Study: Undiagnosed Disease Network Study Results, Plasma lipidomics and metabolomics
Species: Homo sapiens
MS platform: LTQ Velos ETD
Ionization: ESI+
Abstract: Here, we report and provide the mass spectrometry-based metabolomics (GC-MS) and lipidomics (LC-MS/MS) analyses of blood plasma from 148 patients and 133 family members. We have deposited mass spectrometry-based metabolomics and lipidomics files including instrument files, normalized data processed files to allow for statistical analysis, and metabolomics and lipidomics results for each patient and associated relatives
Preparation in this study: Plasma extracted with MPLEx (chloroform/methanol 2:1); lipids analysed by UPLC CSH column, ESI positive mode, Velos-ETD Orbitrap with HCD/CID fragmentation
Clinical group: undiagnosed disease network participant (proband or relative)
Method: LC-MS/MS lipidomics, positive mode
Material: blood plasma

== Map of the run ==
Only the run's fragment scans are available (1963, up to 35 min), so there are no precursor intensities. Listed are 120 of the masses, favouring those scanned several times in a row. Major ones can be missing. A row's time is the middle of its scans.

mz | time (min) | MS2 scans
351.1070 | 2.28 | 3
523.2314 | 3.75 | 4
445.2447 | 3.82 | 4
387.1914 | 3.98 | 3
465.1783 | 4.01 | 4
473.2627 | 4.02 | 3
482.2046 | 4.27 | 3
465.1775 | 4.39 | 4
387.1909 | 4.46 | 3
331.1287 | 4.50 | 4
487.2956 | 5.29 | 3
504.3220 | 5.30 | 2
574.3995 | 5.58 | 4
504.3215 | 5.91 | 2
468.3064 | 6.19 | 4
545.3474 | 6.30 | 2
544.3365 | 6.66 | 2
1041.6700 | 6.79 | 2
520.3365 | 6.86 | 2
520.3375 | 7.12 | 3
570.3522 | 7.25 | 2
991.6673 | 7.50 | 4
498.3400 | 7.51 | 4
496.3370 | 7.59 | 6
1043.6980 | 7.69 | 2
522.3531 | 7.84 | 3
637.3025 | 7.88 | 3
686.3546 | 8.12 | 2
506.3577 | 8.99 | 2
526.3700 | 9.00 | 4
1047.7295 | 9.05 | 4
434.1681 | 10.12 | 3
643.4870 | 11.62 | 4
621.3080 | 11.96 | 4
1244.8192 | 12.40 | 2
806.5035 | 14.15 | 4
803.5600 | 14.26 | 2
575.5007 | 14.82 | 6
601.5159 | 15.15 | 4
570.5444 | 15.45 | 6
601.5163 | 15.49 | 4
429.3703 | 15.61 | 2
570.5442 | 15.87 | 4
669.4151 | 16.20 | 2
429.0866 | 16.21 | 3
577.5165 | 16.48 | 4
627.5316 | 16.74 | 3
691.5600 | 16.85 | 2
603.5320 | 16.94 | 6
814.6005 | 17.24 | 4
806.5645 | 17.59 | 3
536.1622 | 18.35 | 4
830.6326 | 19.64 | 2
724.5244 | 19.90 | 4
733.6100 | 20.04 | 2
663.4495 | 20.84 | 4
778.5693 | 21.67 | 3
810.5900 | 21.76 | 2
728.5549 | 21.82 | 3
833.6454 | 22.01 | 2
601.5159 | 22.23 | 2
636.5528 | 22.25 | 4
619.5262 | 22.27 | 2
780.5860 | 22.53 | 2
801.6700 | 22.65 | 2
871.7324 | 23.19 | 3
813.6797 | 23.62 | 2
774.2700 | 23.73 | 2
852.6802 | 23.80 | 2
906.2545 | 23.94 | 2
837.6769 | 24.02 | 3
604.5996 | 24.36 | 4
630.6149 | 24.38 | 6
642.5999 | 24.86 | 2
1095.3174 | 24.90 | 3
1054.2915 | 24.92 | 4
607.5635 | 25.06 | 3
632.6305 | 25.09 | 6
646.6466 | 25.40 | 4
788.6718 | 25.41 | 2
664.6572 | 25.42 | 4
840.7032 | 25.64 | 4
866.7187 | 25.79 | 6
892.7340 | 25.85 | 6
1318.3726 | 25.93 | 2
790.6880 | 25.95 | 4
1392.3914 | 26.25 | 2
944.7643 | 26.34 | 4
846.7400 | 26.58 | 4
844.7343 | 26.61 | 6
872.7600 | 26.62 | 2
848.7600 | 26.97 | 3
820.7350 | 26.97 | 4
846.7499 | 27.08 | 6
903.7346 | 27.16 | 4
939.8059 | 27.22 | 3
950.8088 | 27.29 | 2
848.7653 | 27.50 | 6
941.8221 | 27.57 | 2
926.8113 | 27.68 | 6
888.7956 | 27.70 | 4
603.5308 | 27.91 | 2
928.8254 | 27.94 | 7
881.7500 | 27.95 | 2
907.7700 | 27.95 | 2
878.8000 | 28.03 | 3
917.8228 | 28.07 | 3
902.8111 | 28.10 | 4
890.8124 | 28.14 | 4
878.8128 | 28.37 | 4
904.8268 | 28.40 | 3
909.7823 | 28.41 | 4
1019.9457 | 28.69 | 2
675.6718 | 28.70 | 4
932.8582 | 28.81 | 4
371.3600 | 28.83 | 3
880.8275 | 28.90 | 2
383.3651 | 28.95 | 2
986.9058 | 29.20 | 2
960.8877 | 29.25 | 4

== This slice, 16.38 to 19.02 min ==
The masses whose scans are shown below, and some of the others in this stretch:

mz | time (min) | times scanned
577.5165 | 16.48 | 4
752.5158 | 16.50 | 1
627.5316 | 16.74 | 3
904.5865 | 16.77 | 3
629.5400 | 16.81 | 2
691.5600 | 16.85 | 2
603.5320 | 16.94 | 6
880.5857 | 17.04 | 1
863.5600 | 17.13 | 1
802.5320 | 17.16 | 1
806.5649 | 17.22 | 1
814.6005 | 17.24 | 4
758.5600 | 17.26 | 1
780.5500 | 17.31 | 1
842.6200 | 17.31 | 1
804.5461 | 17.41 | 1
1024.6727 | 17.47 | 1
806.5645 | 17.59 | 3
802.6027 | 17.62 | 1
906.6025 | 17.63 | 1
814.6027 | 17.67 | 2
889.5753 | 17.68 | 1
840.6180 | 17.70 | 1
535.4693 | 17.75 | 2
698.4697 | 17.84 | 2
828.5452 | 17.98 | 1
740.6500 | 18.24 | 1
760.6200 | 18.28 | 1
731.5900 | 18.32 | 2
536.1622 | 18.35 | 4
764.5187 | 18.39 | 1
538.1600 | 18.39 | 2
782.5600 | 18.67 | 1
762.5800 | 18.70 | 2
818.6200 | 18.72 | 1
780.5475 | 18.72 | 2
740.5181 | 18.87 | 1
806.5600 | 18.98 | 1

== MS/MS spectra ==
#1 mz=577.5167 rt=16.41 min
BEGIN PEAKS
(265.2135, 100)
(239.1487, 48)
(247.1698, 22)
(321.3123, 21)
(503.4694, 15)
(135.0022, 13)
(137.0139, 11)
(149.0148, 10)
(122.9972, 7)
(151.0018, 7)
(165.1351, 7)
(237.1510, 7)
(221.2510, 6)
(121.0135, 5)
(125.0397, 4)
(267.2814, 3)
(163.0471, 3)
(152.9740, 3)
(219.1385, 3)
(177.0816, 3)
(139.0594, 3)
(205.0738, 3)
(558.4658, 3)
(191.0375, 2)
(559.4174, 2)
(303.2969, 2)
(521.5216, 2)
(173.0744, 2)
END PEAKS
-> The ion is C37H69O4+. A better scan would help confirm this.

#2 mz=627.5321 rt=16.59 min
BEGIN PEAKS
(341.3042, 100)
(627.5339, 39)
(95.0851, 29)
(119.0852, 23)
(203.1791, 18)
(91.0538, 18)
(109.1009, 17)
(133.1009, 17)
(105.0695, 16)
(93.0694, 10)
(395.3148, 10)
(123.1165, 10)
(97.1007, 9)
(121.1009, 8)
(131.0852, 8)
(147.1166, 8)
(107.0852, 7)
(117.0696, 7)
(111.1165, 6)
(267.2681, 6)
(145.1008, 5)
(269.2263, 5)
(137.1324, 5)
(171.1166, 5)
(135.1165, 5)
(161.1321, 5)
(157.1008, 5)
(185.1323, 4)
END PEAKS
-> Best ion formula, uncertain: C41H71O4+.
Peak formulas, by exact mass: 91.0538 C7H7+; 93.0694 C7H9+; 95.0851 C7H11+; 97.1007 C7H13+; 105.0695 C8H9+; 107.0852 C8H11+; 109.1009 C8H13+; 111.1165 C8H15+; 117.0696 C9H9+; 119.0852 C9H11+; 121.1009 C9H13+; 123.1165 C9H15+; 131.0852 C10H11+; 133.1009 C10H13+; 135.1165 C10H15+; 137.1324 C10H17+; 145.1008 C11H13+; 147.1166 C11H15+; 157.1008 C12H13+; 161.1321 C12H17+; 171.1166 C13H15+; 203.1791 C15H23+; 267.2681 C18H35O+; 269.2263 C20H29+; 341.3042 C21H41O3+; 395.3148 C24H43O4+; 627.5339 precursor

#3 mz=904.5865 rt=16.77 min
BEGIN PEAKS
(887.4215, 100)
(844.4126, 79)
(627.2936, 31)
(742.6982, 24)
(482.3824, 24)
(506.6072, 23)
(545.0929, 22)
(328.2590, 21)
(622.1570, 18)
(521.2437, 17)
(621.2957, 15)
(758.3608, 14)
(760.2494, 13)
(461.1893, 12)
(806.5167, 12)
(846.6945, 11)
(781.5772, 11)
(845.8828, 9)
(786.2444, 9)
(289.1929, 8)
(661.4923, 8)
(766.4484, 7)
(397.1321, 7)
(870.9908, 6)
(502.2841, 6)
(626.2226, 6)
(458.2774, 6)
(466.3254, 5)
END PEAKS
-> Best ion formula, uncertain: C47H87NO13P+. Some main peaks are unassigned, so the spectrum may be mixed.

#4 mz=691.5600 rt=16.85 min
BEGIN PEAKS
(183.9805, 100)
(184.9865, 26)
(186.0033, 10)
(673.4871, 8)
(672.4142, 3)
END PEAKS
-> Reads as inorganic or metal-containing ion.

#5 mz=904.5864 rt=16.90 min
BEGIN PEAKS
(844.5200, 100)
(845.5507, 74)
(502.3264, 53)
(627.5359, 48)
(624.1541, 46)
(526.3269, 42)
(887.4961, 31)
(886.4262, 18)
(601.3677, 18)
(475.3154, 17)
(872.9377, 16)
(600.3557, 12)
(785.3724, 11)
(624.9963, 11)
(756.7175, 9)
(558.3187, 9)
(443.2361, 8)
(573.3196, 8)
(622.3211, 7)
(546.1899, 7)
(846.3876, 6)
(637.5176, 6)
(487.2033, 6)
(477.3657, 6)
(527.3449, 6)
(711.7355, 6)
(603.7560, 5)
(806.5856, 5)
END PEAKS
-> Best ion formula, uncertain: C47H87NO13P+. Likely class: Glycerophospholipids.
Peak formulas, by exact mass: 443.2361 C33H31O+; 475.3154 C25H48O6P+; 502.3264 C26H49NO6P+; 526.3269 C28H49NO6P+; 558.3187 C28H49NO8P+; 601.3677 C28H58O11P+; 627.5359 C44H69NO+•; 806.5856 C43H85NO10P+ loss of C4H2O3; 845.5507 C45H82O12P+ loss of C2H5NO

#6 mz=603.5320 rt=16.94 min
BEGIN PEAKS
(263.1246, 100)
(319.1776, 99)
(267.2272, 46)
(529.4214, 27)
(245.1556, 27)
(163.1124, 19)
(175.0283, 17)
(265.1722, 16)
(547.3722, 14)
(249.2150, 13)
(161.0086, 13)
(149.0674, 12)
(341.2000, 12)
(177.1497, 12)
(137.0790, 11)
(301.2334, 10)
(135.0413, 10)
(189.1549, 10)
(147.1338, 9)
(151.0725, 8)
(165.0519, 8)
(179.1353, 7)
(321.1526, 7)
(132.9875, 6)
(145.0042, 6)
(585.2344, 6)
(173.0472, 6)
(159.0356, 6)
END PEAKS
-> The ion is C39H71O4+. A better scan would help confirm this. Some main peaks are unassigned, so the spectrum may be mixed.

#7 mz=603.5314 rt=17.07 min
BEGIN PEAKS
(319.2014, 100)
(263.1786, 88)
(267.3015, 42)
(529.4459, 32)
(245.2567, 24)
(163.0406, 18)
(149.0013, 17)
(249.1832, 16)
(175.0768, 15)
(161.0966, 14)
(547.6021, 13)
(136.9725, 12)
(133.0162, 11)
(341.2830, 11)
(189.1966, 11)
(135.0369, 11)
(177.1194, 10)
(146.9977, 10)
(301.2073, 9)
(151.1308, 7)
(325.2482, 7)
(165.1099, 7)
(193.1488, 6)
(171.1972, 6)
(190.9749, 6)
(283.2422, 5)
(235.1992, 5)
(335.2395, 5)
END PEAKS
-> Best ion formula, uncertain: C39H71O4+.

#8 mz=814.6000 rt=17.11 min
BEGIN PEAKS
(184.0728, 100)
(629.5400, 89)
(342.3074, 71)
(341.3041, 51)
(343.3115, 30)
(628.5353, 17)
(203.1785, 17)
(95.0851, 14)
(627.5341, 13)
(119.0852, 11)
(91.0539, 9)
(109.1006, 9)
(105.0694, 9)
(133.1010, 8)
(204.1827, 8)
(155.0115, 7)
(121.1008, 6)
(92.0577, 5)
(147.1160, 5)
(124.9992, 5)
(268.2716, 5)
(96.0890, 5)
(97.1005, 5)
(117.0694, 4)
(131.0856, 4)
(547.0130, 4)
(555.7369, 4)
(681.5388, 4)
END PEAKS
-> Fragments with one fitting formula: 147.1160 C11H15+, 133.1010 C10H13+, 121.1008 C9H13+, 119.0852 C9H11+, 109.1006 C8H13+, 105.0694 C8H9+, 95.0851 C7H11+, 91.0539 C7H7+.

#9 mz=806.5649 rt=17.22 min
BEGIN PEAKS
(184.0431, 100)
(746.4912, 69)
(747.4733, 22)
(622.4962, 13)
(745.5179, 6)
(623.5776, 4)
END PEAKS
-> C46H81NO8P+; most likely C46H80NO8P as [M+H]+. No structure assigned. Likely class: Glycerophospholipids. A better scan would help confirm this.

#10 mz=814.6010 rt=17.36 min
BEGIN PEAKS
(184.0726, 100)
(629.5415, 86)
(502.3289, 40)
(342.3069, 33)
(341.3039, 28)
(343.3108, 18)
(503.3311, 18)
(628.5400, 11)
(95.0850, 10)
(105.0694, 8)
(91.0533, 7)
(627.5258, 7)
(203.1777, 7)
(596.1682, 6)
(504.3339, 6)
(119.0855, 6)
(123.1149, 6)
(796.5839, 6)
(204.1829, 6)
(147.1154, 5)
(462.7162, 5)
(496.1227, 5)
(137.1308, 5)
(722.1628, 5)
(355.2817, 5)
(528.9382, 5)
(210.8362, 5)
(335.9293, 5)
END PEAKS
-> Fragments with one fitting formula: 119.0855 C9H11+, 105.0694 C8H9+, 95.0850 C7H11+, 91.0533 C7H7+.

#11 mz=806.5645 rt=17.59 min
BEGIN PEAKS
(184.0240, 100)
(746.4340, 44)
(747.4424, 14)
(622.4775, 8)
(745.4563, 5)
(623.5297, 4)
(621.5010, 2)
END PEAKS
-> C46H81NO8P+; most likely C46H80NO8P as [M+H]+. No structure assigned. Likely class: Glycerophospholipids. A better scan would help confirm this.
Peak formulas, by exact mass: 184.0240 C7H6NO5+; 622.4775 C33H69NO7P+ loss of C13H12O

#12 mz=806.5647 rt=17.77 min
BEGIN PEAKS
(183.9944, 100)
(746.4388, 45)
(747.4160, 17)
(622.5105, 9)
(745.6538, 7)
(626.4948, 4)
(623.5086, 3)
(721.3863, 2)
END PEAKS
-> Best ion formula, uncertain: C46H81NO8P+.

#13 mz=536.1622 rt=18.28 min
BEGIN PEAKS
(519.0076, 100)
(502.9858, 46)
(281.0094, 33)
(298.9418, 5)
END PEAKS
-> Reads as siloxane background ion. A better scan would help confirm this.

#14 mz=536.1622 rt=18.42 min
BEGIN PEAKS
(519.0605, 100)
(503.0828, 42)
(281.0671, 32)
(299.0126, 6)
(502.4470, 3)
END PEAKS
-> Reads as siloxane background ion. A better scan would help confirm this.

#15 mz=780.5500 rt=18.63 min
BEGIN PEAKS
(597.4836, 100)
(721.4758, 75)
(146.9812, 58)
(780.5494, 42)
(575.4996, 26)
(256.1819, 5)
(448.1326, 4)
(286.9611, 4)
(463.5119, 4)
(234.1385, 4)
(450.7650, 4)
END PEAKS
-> C42H80NNaO8P+; most likely C42H80NO8P as [M+Na]+. No structure assigned. Likely class: Glycerophospholipids.
Peak formulas, by exact mass: 146.9812 C2H5NaO4P+; 721.4758 C39H71NaO8P+ loss of C3H9N; 780.5494 precursor

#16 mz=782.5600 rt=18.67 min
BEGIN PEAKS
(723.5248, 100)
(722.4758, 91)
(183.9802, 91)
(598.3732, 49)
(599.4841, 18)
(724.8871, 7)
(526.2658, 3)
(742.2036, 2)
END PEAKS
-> Best ion formula, uncertain: C42H82NNaO8P+. A better scan would help confirm this.

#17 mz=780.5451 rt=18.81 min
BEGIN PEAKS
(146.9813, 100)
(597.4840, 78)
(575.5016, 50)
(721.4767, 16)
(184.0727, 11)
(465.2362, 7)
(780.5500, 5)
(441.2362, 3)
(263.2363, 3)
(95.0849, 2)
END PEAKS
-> C42H80NNaO8P+; most likely C42H80NO8P as [M+Na]+. No structure assigned. Likely class: Glycerophospholipids.
Peak formulas, by exact mass: 146.9813 C2H5NaO4P+; 465.2362 C23H39NaO6P+; 575.5016 C37H67O4+; 721.4767 C39H71NaO8P+ loss of C3H9N; 780.5500 precursor

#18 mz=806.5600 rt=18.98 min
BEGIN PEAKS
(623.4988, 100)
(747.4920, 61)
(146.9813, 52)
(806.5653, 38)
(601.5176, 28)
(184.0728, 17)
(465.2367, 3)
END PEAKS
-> Likely the lipid PC 36:3 (C44H82NO8P, [M+Na]+).
Peak formulas, by exact mass: 146.9813 C2H5NaO4P+; 601.5176 C39H69O4+; 747.4920 C41H73NaO8P+ loss of C3H9N; 806.5653 precursor

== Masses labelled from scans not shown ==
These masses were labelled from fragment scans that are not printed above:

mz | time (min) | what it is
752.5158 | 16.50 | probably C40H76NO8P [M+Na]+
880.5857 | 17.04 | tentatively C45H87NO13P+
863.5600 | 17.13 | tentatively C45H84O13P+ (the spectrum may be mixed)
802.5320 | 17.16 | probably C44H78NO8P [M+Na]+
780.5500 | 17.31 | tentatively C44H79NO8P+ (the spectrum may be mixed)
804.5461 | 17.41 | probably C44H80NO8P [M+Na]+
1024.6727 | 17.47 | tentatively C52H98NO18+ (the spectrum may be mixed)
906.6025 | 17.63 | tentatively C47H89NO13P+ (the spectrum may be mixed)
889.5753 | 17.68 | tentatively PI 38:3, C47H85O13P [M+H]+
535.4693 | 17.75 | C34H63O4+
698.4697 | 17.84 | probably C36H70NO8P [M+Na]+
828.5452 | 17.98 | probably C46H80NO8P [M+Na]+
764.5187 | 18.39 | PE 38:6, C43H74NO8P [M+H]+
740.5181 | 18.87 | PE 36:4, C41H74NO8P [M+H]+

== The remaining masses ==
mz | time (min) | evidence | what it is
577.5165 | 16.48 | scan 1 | probably C37H69O4+
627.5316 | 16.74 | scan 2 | tentatively C41H71O4+
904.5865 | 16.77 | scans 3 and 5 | tentatively C47H87NO13P+ (the spectrum may be mixed)
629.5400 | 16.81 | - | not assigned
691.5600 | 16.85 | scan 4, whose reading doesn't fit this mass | not assigned
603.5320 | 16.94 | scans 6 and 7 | probably C39H71O4+ (the spectrum may be mixed)
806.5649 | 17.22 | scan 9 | probably C46H80NO8P [M+H]+
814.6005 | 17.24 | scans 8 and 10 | not assigned
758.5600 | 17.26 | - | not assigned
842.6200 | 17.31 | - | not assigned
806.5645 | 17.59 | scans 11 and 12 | probably C46H80NO8P [M+H]+
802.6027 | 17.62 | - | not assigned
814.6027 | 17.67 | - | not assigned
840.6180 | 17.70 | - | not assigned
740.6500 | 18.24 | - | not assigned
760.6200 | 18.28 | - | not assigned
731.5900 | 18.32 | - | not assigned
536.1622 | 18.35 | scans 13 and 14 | probably a siloxane background ion
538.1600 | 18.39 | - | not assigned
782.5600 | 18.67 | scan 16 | tentatively C42H82NNaO8P+
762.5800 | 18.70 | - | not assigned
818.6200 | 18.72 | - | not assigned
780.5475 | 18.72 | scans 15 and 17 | probably C42H80NO8P [M+Na]+
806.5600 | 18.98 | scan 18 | likely PC 36:3, C44H82NO8P [M+Na]+